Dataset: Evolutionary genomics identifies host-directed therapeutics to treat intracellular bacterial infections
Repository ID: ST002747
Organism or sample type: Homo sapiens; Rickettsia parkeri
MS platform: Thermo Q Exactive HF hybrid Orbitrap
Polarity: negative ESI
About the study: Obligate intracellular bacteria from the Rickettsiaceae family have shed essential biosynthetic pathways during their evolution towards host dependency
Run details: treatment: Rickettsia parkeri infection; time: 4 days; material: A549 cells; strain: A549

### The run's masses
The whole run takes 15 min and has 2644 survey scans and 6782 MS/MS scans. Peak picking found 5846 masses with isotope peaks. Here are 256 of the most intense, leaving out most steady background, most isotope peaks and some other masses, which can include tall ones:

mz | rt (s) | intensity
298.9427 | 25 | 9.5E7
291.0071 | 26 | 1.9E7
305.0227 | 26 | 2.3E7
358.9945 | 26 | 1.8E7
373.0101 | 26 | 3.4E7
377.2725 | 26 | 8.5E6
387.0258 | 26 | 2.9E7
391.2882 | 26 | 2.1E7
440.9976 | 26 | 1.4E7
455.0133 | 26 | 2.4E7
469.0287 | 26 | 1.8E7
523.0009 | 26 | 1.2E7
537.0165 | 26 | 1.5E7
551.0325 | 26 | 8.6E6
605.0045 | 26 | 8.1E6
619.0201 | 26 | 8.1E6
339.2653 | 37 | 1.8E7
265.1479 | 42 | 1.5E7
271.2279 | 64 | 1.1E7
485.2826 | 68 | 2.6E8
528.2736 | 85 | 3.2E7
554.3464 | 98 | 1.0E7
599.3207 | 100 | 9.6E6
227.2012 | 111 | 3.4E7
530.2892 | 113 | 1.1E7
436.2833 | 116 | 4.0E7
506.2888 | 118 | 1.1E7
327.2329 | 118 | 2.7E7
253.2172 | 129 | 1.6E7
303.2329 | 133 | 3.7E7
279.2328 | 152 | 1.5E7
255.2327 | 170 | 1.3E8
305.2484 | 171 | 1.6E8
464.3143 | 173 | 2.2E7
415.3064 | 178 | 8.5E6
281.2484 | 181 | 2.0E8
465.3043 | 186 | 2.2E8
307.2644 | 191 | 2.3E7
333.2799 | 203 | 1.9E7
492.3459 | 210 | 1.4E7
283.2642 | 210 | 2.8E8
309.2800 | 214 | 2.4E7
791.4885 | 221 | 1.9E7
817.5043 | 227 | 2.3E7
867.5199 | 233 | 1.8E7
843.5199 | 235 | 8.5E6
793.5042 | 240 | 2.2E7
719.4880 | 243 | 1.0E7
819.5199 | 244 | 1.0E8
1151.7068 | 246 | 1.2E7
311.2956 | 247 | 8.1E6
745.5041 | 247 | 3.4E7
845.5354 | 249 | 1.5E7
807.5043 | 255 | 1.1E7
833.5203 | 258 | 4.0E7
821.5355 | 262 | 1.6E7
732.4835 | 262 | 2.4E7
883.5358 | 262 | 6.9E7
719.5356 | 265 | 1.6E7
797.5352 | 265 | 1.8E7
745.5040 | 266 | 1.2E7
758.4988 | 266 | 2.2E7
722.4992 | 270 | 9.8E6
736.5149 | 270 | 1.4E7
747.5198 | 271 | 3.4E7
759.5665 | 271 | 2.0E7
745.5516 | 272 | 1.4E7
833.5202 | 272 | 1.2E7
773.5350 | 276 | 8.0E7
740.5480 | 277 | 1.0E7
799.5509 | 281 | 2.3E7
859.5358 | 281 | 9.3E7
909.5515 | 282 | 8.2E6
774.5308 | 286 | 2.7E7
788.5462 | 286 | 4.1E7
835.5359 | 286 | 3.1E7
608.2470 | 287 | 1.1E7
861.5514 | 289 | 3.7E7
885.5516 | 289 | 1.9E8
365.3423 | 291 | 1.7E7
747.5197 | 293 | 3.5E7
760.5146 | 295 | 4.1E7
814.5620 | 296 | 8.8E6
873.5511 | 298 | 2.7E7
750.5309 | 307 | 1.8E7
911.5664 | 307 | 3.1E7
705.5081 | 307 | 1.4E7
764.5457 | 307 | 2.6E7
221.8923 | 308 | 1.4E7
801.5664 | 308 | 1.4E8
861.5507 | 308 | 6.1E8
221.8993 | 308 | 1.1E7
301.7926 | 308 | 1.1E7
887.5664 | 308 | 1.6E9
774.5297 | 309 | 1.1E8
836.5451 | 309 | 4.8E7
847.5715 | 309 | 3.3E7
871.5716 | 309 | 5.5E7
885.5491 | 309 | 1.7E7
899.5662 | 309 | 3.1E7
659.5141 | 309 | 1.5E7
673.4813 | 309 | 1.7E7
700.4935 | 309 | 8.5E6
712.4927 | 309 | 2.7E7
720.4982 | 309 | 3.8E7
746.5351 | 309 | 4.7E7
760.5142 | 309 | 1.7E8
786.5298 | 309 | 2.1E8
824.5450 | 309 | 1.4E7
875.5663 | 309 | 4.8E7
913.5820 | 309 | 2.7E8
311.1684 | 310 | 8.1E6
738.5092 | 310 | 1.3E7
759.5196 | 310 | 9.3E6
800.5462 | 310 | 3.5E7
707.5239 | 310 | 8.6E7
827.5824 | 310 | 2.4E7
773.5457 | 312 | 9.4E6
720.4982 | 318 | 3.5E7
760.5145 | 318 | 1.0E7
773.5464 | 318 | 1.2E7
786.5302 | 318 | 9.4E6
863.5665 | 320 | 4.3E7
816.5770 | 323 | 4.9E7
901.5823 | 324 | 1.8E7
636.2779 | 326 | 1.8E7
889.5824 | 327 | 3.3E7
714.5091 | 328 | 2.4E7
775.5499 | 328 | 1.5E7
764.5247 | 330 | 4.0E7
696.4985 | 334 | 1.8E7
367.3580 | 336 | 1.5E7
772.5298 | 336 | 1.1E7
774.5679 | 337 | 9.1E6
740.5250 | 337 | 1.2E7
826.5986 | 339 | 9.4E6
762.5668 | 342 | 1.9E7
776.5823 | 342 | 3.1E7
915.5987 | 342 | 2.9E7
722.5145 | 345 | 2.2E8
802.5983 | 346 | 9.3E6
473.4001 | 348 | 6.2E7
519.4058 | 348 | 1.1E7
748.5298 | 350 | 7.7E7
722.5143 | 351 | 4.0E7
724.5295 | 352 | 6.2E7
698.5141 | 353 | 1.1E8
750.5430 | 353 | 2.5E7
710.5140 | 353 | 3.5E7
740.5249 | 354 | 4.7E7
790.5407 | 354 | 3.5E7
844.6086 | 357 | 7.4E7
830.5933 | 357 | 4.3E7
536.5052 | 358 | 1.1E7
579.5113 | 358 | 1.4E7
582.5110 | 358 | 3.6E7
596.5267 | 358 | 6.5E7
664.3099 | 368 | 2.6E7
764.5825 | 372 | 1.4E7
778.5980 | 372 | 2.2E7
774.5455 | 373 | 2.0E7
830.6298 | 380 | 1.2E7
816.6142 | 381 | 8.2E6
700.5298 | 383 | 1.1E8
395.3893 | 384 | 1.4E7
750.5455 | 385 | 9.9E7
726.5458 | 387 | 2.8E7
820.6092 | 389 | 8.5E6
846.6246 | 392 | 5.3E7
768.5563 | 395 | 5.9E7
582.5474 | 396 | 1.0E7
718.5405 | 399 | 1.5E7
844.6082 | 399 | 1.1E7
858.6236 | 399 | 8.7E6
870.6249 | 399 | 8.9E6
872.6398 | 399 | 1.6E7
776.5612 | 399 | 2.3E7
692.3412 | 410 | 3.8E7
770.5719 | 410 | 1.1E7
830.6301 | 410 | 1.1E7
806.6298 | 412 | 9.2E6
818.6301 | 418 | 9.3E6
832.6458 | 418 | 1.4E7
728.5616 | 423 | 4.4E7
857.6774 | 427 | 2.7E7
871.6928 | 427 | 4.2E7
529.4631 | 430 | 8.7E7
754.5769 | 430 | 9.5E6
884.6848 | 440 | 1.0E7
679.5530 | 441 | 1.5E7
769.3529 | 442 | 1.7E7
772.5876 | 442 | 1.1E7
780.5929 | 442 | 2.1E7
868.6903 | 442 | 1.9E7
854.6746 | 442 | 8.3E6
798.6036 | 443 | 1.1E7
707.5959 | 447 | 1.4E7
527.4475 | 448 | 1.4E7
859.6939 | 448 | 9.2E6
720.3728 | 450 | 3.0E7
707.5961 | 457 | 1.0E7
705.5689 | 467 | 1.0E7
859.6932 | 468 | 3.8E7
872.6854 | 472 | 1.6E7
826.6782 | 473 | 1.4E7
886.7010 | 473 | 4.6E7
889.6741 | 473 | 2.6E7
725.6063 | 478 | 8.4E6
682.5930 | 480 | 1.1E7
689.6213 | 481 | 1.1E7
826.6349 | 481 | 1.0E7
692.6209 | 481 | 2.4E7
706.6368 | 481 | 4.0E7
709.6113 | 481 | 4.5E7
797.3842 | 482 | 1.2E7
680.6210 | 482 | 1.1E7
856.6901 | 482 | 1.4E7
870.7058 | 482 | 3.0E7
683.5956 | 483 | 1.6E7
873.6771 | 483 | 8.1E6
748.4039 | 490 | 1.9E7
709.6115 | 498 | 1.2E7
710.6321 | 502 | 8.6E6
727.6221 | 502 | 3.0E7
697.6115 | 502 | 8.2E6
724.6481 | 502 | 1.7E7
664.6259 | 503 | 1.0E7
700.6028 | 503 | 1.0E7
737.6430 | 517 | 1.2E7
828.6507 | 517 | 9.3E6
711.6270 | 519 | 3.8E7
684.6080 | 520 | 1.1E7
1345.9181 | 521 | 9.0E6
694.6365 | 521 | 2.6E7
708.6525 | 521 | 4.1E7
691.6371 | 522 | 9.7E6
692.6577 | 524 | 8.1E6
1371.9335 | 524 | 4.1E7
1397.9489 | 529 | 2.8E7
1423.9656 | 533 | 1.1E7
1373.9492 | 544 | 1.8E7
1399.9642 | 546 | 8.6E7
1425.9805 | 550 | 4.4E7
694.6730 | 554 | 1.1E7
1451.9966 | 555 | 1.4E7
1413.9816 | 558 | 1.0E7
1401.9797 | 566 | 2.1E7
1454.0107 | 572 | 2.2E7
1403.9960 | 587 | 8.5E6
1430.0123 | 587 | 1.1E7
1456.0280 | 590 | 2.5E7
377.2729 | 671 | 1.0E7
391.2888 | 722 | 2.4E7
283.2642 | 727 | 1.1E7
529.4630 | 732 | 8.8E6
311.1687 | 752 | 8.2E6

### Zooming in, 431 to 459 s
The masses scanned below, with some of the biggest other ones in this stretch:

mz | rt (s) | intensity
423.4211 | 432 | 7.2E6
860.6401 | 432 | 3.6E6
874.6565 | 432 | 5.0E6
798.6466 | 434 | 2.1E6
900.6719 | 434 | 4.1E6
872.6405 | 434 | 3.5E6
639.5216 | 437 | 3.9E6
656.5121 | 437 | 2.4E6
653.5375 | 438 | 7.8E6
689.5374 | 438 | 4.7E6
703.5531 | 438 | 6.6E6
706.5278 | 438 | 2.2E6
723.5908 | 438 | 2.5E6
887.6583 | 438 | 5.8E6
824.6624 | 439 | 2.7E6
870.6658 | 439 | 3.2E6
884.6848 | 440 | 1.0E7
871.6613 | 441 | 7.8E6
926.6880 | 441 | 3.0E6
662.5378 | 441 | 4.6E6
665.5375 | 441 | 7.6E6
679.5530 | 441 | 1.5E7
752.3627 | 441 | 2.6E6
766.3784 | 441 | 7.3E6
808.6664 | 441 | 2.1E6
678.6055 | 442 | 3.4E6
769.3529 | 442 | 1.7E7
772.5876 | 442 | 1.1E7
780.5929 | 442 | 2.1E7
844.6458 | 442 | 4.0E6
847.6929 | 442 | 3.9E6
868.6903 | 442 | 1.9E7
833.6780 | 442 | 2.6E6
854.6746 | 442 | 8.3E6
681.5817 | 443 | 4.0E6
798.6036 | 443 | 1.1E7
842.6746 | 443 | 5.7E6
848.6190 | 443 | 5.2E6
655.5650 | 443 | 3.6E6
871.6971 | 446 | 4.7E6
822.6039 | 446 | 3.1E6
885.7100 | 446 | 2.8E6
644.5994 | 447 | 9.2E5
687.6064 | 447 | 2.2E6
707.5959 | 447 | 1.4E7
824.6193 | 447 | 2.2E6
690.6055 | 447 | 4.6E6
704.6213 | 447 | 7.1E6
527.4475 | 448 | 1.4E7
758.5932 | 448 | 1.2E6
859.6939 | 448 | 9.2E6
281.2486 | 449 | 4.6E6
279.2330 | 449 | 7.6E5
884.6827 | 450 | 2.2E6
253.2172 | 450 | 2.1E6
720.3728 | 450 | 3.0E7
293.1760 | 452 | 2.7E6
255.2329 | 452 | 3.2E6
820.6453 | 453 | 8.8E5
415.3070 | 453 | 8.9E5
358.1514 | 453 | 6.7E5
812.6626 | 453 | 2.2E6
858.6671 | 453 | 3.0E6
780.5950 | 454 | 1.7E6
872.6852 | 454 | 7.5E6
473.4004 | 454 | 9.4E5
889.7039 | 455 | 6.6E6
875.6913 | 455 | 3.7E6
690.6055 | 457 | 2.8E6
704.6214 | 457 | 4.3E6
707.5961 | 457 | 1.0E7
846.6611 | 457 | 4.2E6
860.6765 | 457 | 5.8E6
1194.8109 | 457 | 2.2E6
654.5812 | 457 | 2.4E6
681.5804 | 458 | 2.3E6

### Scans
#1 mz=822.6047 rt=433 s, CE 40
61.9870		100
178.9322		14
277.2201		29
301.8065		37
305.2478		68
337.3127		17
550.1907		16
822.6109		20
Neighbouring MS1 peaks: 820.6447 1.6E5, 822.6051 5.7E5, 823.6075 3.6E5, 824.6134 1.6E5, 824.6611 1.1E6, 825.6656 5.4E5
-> The ion is C47H85NO8P-. This scan alone may not settle the call.

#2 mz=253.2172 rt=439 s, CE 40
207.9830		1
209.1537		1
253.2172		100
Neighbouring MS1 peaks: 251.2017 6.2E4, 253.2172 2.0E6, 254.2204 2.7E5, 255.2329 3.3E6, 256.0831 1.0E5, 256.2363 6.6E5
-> Best ion formula, uncertain: C16H29O2-. This scan alone may not settle the call.
Fragment ions:
  209.1537 C13H21O2- (C3H8 lost)
  253.2172 precursor

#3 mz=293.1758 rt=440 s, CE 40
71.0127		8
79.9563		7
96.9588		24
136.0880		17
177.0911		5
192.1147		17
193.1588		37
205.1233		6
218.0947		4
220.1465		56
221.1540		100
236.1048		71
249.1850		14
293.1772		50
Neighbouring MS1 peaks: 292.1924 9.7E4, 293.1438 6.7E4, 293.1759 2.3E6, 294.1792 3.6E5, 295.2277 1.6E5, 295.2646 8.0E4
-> Level 4: C17H25O4-.
Fragment ions:
  177.0911 C11H13O2-
  192.1147 C12H16O2-•
  193.1588 C13H21O-
  205.1233 C13H17O2- (C4H8O2 lost)
  220.1465 C14H20O2-•
  221.1540 C14H21O2- (C3H4O2 lost)
  236.1048 C13H16O4-•
  249.1850 C16H25O2- (CO2 lost)
  293.1772 precursor

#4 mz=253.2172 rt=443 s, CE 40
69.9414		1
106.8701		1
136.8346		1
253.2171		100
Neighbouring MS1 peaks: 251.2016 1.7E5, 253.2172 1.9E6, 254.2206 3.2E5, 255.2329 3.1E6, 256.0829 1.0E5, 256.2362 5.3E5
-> Best ion formula, uncertain: C16H29O2-. This scan alone may not settle the call.

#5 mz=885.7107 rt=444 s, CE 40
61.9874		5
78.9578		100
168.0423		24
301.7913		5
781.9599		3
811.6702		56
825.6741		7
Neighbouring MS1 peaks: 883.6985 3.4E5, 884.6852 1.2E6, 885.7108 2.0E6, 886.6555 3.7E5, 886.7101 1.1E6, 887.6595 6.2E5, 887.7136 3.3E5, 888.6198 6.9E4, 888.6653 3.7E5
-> The ion is C50H98N2O8P-.

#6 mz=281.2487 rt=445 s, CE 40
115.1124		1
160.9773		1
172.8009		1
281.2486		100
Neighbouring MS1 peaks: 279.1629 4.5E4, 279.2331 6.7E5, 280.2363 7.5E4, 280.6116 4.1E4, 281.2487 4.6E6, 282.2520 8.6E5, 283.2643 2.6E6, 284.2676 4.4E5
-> Best ion formula, uncertain: C18H33O2-. Possibly formed in the source.

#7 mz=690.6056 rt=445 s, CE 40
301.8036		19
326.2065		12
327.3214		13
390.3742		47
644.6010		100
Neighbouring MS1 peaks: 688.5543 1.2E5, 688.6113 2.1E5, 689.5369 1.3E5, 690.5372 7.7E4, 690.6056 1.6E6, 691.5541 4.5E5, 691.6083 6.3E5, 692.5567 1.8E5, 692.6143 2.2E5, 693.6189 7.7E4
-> The ion is C43H80NO5-.

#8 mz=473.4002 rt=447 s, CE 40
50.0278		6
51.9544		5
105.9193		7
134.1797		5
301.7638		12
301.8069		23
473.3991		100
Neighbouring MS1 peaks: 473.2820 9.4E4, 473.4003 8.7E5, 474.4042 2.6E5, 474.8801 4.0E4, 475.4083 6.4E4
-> Best ion formula, uncertain: C31H53O3-. This scan alone may not settle the call.

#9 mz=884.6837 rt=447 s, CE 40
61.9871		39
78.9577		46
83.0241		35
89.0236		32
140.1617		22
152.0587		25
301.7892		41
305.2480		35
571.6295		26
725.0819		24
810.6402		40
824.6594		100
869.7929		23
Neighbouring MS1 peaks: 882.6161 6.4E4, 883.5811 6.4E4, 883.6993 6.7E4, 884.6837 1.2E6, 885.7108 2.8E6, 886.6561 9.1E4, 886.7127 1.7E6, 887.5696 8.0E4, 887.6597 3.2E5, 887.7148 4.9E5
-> Best ion formula, uncertain: C50H94NO11-.

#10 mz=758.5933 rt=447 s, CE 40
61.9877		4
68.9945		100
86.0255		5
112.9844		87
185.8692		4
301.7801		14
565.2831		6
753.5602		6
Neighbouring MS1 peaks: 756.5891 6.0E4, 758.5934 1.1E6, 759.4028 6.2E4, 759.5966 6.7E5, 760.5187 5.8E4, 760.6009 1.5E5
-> Appears at about the same time as scan 7, and the two masses fit one molecule, C42H79NO3, as [M+HCOO]- there and [M+HCOO+HCOONa]- here. The ion is then C44H81NNaO7-.

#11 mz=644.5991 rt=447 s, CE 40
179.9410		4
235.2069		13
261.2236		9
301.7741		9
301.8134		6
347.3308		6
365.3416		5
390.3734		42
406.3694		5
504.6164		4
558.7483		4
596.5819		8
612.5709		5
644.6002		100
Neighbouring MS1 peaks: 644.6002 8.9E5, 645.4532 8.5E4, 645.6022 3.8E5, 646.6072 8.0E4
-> Comes out with scan 7, and together they fit one molecule, C42H79NO3, as [M+HCOO]- there and [M-H]- here. Tentatively the lipid Cer 42:3;O2 (C42H79NO3, [M-H]-).
Fragment ions:
  235.2069 C16H27O-
  347.3308 C24H43O-
  365.3416 C24H45O2-
  390.3734 C26H48NO-
  406.3694 C26H48NO2-
  612.5709 C41H74NO2- (CH4O lost)
  644.6002 precursor

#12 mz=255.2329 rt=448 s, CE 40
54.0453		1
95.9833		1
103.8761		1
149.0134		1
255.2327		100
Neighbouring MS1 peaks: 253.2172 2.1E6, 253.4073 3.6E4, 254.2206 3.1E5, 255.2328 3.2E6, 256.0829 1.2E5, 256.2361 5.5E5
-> Best ion formula, uncertain: C16H31O2-. This scan alone may not settle the call.

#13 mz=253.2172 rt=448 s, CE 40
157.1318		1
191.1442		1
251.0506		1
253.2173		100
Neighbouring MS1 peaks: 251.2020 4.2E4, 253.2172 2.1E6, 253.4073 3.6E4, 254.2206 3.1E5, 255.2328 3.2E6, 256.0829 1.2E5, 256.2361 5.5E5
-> Best ion formula, uncertain: C16H29O2-. This scan alone may not settle the call.

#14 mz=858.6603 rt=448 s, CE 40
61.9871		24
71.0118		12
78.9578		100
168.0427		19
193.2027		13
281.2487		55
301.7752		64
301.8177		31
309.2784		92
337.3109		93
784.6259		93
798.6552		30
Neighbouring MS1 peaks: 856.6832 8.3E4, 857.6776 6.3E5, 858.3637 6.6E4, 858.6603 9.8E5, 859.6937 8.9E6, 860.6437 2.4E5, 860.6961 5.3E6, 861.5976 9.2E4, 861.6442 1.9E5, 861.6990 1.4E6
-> The ion is C48H93NO9P-.

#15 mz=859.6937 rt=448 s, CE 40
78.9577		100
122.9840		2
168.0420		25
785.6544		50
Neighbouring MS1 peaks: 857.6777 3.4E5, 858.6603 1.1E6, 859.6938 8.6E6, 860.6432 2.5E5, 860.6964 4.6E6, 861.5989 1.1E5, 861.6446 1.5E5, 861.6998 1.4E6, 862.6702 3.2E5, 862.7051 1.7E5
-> The ion is C48H96N2O8P-.

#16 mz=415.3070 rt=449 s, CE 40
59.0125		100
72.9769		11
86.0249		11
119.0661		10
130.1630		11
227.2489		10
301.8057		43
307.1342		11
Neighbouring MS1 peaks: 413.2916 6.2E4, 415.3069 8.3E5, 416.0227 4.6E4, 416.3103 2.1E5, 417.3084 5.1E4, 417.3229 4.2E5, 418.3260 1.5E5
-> Best ion formula, uncertain: C23H43O6-. This scan alone may not settle the call. Some main peaks are unassigned, so the spectrum may be mixed.

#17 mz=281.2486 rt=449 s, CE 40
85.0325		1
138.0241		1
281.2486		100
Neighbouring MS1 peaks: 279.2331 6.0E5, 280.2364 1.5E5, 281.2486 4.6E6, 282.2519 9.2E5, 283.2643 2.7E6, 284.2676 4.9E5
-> Best ion formula, uncertain: C18H33O2-. This scan alone may not settle the call.

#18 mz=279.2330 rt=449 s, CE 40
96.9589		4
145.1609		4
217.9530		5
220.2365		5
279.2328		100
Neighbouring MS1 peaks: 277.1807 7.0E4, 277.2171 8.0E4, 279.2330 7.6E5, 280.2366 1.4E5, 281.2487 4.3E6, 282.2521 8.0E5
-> Best ion formula, uncertain: C18H31O2-. Possibly formed in the source.

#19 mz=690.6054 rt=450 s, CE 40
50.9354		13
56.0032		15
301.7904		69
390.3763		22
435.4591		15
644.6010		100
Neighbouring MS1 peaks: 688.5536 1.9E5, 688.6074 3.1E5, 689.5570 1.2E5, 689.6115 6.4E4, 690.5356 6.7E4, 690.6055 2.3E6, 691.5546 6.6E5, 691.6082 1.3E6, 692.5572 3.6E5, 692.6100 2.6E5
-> Appears at about the same time as scan 11, and the two masses fit one molecule, C42H79NO3, as [M-H]- there and [M+HCOO]- here. The ion is then C43H80NO5-.

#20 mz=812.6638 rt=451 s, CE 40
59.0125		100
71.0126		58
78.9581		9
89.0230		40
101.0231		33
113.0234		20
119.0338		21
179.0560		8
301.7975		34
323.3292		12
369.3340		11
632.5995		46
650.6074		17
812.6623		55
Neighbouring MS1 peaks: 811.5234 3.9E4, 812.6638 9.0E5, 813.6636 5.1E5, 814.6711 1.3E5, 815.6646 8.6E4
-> Comes out with scan 14, and the two masses fit one molecule, C47H92NO7P, as [M+HCOO]- there and [M-H]- here. Going by this scan only: The ion is C47H90NO9-.

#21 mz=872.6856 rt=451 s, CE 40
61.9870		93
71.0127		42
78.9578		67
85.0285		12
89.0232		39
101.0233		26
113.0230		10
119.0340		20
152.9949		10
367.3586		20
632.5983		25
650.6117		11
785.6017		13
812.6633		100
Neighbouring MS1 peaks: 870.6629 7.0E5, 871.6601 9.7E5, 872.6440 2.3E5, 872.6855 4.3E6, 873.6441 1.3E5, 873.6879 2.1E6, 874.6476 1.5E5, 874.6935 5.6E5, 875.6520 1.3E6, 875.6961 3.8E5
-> Comes out with scan 14, and the two masses fit one molecule, C47H92NO7P, as [M+HCOO]- there and [M+CH3COO]- here. From this scan alone: The ion is C49H94NO11-.

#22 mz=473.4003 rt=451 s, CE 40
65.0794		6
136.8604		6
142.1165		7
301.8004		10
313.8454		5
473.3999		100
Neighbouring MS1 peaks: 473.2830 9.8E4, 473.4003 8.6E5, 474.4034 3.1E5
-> Best ion formula, uncertain: C31H53O3-. This scan alone may not settle the call.

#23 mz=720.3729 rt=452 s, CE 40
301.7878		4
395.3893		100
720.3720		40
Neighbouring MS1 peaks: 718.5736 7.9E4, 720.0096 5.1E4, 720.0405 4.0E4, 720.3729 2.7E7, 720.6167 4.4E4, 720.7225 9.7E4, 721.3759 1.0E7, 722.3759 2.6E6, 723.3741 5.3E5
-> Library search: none. Tentative formulas, best first: C34H59NO13P-, score 0.47.

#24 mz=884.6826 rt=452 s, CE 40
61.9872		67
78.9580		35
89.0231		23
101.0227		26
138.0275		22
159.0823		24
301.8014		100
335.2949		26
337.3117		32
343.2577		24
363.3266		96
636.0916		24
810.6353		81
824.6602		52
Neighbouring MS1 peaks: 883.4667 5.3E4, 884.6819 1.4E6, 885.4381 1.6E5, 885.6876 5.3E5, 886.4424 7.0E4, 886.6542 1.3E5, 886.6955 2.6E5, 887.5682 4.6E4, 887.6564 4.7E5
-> Best ion formula, uncertain: C50H94NO11-. This scan alone may not settle the call.

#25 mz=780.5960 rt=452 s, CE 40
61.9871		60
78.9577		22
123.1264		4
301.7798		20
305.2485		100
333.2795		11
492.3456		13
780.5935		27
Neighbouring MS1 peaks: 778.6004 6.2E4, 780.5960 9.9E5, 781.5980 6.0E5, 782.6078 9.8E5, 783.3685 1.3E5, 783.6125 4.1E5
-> Best ion formula, uncertain: C45H83NO7P-. Class: Glycerophospholipids.
Fragment ions:
  305.2485 C20H33O2-
  333.2795 C22H37O2-
  492.3456 C25H51NO6P-
  780.5935 precursor

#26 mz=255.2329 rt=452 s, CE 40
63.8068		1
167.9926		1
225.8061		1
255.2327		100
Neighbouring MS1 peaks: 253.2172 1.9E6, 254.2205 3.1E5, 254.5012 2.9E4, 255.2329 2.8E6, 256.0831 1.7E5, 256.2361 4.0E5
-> Best ion formula, uncertain: C16H31O2-. This scan alone may not settle the call.

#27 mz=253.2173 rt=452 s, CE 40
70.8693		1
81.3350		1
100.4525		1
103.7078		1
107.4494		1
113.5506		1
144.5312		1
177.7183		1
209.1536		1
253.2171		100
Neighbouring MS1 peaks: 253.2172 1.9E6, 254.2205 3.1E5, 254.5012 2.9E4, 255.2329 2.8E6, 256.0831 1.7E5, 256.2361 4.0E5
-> Best ion formula, uncertain: C16H29O2-. This scan alone may not settle the call.

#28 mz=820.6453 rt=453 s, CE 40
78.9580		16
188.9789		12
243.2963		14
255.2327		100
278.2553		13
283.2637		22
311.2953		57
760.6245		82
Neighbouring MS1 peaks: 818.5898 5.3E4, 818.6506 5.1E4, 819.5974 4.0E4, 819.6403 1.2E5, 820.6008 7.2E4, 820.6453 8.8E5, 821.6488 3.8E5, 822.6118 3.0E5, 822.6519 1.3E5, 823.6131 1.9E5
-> Tentatively the lipid PC O-36:0 (C44H90NO7P, [M+HCOO]-).
Fragment ions:
  78.9580 O3P-
  255.2327 C16H31O2-
  283.2637 C18H35O2-
  311.2953 C20H39O2-

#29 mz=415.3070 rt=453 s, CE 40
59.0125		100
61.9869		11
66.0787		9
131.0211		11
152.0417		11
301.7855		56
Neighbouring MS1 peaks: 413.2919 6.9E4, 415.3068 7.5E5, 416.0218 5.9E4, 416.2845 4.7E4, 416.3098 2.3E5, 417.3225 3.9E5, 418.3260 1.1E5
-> Best ion formula, uncertain: C23H43O6-. This scan alone may not settle the call.

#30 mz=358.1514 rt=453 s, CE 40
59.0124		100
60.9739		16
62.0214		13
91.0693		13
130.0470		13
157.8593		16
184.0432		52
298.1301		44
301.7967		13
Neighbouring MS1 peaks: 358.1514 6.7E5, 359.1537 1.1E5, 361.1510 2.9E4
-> Best ion formula, uncertain: C16H24NO8-.

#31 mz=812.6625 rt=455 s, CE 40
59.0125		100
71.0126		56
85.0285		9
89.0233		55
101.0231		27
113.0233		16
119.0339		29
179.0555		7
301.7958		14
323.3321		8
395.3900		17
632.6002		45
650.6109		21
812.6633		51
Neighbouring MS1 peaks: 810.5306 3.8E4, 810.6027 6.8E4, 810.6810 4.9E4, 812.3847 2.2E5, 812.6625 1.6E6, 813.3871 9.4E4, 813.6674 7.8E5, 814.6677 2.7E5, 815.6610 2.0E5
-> Appears at about the same time as scan 14, and the two masses fit one molecule, C47H92NO7P, as [M+HCOO]- there and [M-H]- here. Without that clue: The ion is C47H90NO9-.

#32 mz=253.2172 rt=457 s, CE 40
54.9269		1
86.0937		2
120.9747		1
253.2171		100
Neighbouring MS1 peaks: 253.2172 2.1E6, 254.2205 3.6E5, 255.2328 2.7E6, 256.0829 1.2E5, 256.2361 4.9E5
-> Best ion formula, uncertain: C16H29O2-. This scan alone may not settle the call.

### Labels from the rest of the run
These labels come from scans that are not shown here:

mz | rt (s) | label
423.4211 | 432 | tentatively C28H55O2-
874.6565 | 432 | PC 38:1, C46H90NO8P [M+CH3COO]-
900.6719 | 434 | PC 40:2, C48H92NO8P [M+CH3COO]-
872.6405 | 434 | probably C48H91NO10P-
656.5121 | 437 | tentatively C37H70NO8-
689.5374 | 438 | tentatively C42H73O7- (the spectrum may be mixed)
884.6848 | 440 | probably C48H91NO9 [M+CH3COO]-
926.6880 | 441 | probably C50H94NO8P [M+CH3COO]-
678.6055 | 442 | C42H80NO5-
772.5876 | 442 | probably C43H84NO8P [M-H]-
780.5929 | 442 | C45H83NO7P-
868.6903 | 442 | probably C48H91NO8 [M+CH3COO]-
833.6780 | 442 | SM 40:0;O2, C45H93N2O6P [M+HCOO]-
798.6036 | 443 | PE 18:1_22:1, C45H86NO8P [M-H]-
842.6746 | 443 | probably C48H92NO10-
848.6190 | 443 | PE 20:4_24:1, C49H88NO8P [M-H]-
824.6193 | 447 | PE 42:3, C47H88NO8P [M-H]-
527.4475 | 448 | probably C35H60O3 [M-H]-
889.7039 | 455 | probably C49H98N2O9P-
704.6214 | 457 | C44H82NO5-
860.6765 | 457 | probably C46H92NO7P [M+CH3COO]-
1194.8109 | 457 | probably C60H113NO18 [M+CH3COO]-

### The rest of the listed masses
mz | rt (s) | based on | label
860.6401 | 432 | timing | probably [M+HCOO]- of the molecule that gives 874.6565 (PC 38:1)
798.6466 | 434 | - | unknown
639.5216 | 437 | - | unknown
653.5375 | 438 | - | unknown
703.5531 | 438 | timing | probably [M+CH3COO]- of the molecule that gives 689.5374 (tentatively C41H72O5)
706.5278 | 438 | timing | probably [M+NO3]- of the molecule that gives 689.5374 (tentatively C41H72O5)
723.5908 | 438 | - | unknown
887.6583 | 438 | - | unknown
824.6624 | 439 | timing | probably [M-H]- of the molecule that gives 884.6848 (C48H91NO9)
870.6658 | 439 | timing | probably [M+HCOO]- of the molecule that gives 884.6848 (C48H91NO9)
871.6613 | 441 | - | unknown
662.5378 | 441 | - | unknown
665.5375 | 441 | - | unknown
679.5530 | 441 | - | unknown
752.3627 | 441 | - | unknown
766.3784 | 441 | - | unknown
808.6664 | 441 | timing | probably [M-H]- of the molecule that gives 868.6903 (C48H91NO8)
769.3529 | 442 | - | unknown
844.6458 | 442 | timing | probably [M+Cl]- of the molecule that gives 868.6903 (C48H91NO8)
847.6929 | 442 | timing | probably [M+CH3COO]- of the molecule that gives 833.6780 (SM 40:0;O2)
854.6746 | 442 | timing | probably [M+HCOO]- of the molecule that gives 868.6903 (C48H91NO8)
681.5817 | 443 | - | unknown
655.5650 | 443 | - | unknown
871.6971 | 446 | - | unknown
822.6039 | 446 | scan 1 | probably C47H85NO8P-
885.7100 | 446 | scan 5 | probably C50H98N2O8P-
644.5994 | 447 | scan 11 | tentatively Cer 42:3;O2, C42H79NO3 [M-H]-
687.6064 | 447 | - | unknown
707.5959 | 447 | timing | probably [M+NO3]- of the molecule that gives 644.5994 (tentatively Cer 42:3;O2)
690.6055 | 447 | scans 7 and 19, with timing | probably [M+HCOO]- of the molecule that gives 644.5994 (tentatively Cer 42:3;O2)
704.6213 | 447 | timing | probably [M+CH3COO]- of the molecule that gives 644.5994 (tentatively Cer 42:3;O2)
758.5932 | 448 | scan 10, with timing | tentatively C44H81NNaO7-, though it may just be [M+CF3COO]- of the molecule that gives 644.5994 (tentatively Cer 42:3;O2)
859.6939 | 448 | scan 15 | probably C48H96N2O8P-
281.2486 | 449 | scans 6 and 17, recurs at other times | tentatively C18H33O2- (perhaps background, or a peak's tail)
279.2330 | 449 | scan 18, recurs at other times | tentatively C18H31O2- (perhaps background, or a peak's tail)
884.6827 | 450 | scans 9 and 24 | tentatively C50H94NO11-
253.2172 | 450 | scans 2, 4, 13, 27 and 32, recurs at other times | tentatively C16H29O2- (perhaps background, or a peak's tail)
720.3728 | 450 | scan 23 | unknown
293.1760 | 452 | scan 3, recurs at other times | C17H25O4- (perhaps background, or a peak's tail)
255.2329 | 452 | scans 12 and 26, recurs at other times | tentatively C16H31O2- (perhaps background, or a peak's tail)
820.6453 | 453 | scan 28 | tentatively PC O-36:0, C44H90NO7P [M+HCOO]-
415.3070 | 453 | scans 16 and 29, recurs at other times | tentatively C23H43O6- (the spectrum may be mixed) (perhaps background, or a peak's tail)
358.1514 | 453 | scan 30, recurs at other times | tentatively C16H24NO8- (perhaps background, or a peak's tail)
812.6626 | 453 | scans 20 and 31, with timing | probably [M-H]- of the molecule that gives 872.6852 (C47H91NO9)
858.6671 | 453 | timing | probably [M+HCOO]- of the molecule that gives 872.6852 (C47H91NO9)
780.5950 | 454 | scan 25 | tentatively C45H83NO7P-
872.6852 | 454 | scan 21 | probably C49H94NO11-, which with 812.6626 and 858.6671 fits [M+CH3COO]- of C47H91NO9
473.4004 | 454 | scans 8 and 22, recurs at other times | tentatively C31H53O3- (perhaps background, or a peak's tail)
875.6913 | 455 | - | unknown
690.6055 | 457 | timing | probably [M+HCOO]- of the molecule that gives 704.6214 (C42H79NO3)
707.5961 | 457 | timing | probably [M+NO3]- of the molecule that gives 704.6214 (C42H79NO3)
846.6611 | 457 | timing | probably [M+HCOO]- of the molecule that gives 860.6765 (C46H92NO7P)
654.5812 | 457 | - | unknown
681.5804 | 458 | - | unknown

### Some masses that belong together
- At 432 s, 2 masses probably come from one molecule, PC 38:1 (C46H90NO8P): 874.6565 [M+CH3COO]- and 860.6401 [M+HCOO]-.
- At 438 s, 3 masses probably come from one molecule, C41H72O5: 689.5374 [M+HCOO]-, 703.5531 [M+CH3COO]- and 706.5278 [M+NO3]-.
- At 440 s, 3 masses probably come from one molecule, C48H91NO9: 884.6848 [M+CH3COO]-, 824.6624 [M-H]- and 870.6658 [M+HCOO]-.
- At 442 s, 4 masses probably come from one molecule, C48H91NO8: 868.6903 [M+CH3COO]-, 808.6664 [M-H]-, 854.6746 [M+HCOO]- and 844.6458 [M+Cl]-.
- At 442 s, 2 masses probably come from one molecule, SM 40:0;O2 (C45H93N2O6P): 833.6780 [M+HCOO]- and 847.6929 [M+CH3COO]-.
- At 447 s, 4 masses probably come from one molecule, tentatively Cer 42:3;O2 (C42H79NO3): 644.5994 [M-H]-, 690.6055 [M+HCOO]-, 704.6213 [M+CH3COO]- and 707.5959 [M+NO3]-.
- At 454 s, 3 masses probably come from one molecule, C47H91NO9: 872.6852 [M+CH3COO]-, 812.6626 [M-H]- and 858.6671 [M+HCOO]-.
- At 457 s, 2 masses probably come from one molecule, C46H92NO7P: 860.6765 [M+CH3COO]- and 846.6611 [M+HCOO]-.
- At 457 s, 3 masses probably come from one molecule, C42H79NO3: 704.6214 [M+CH3COO]-, 690.6055 [M+HCOO]- and 707.5961 [M+NO3]-.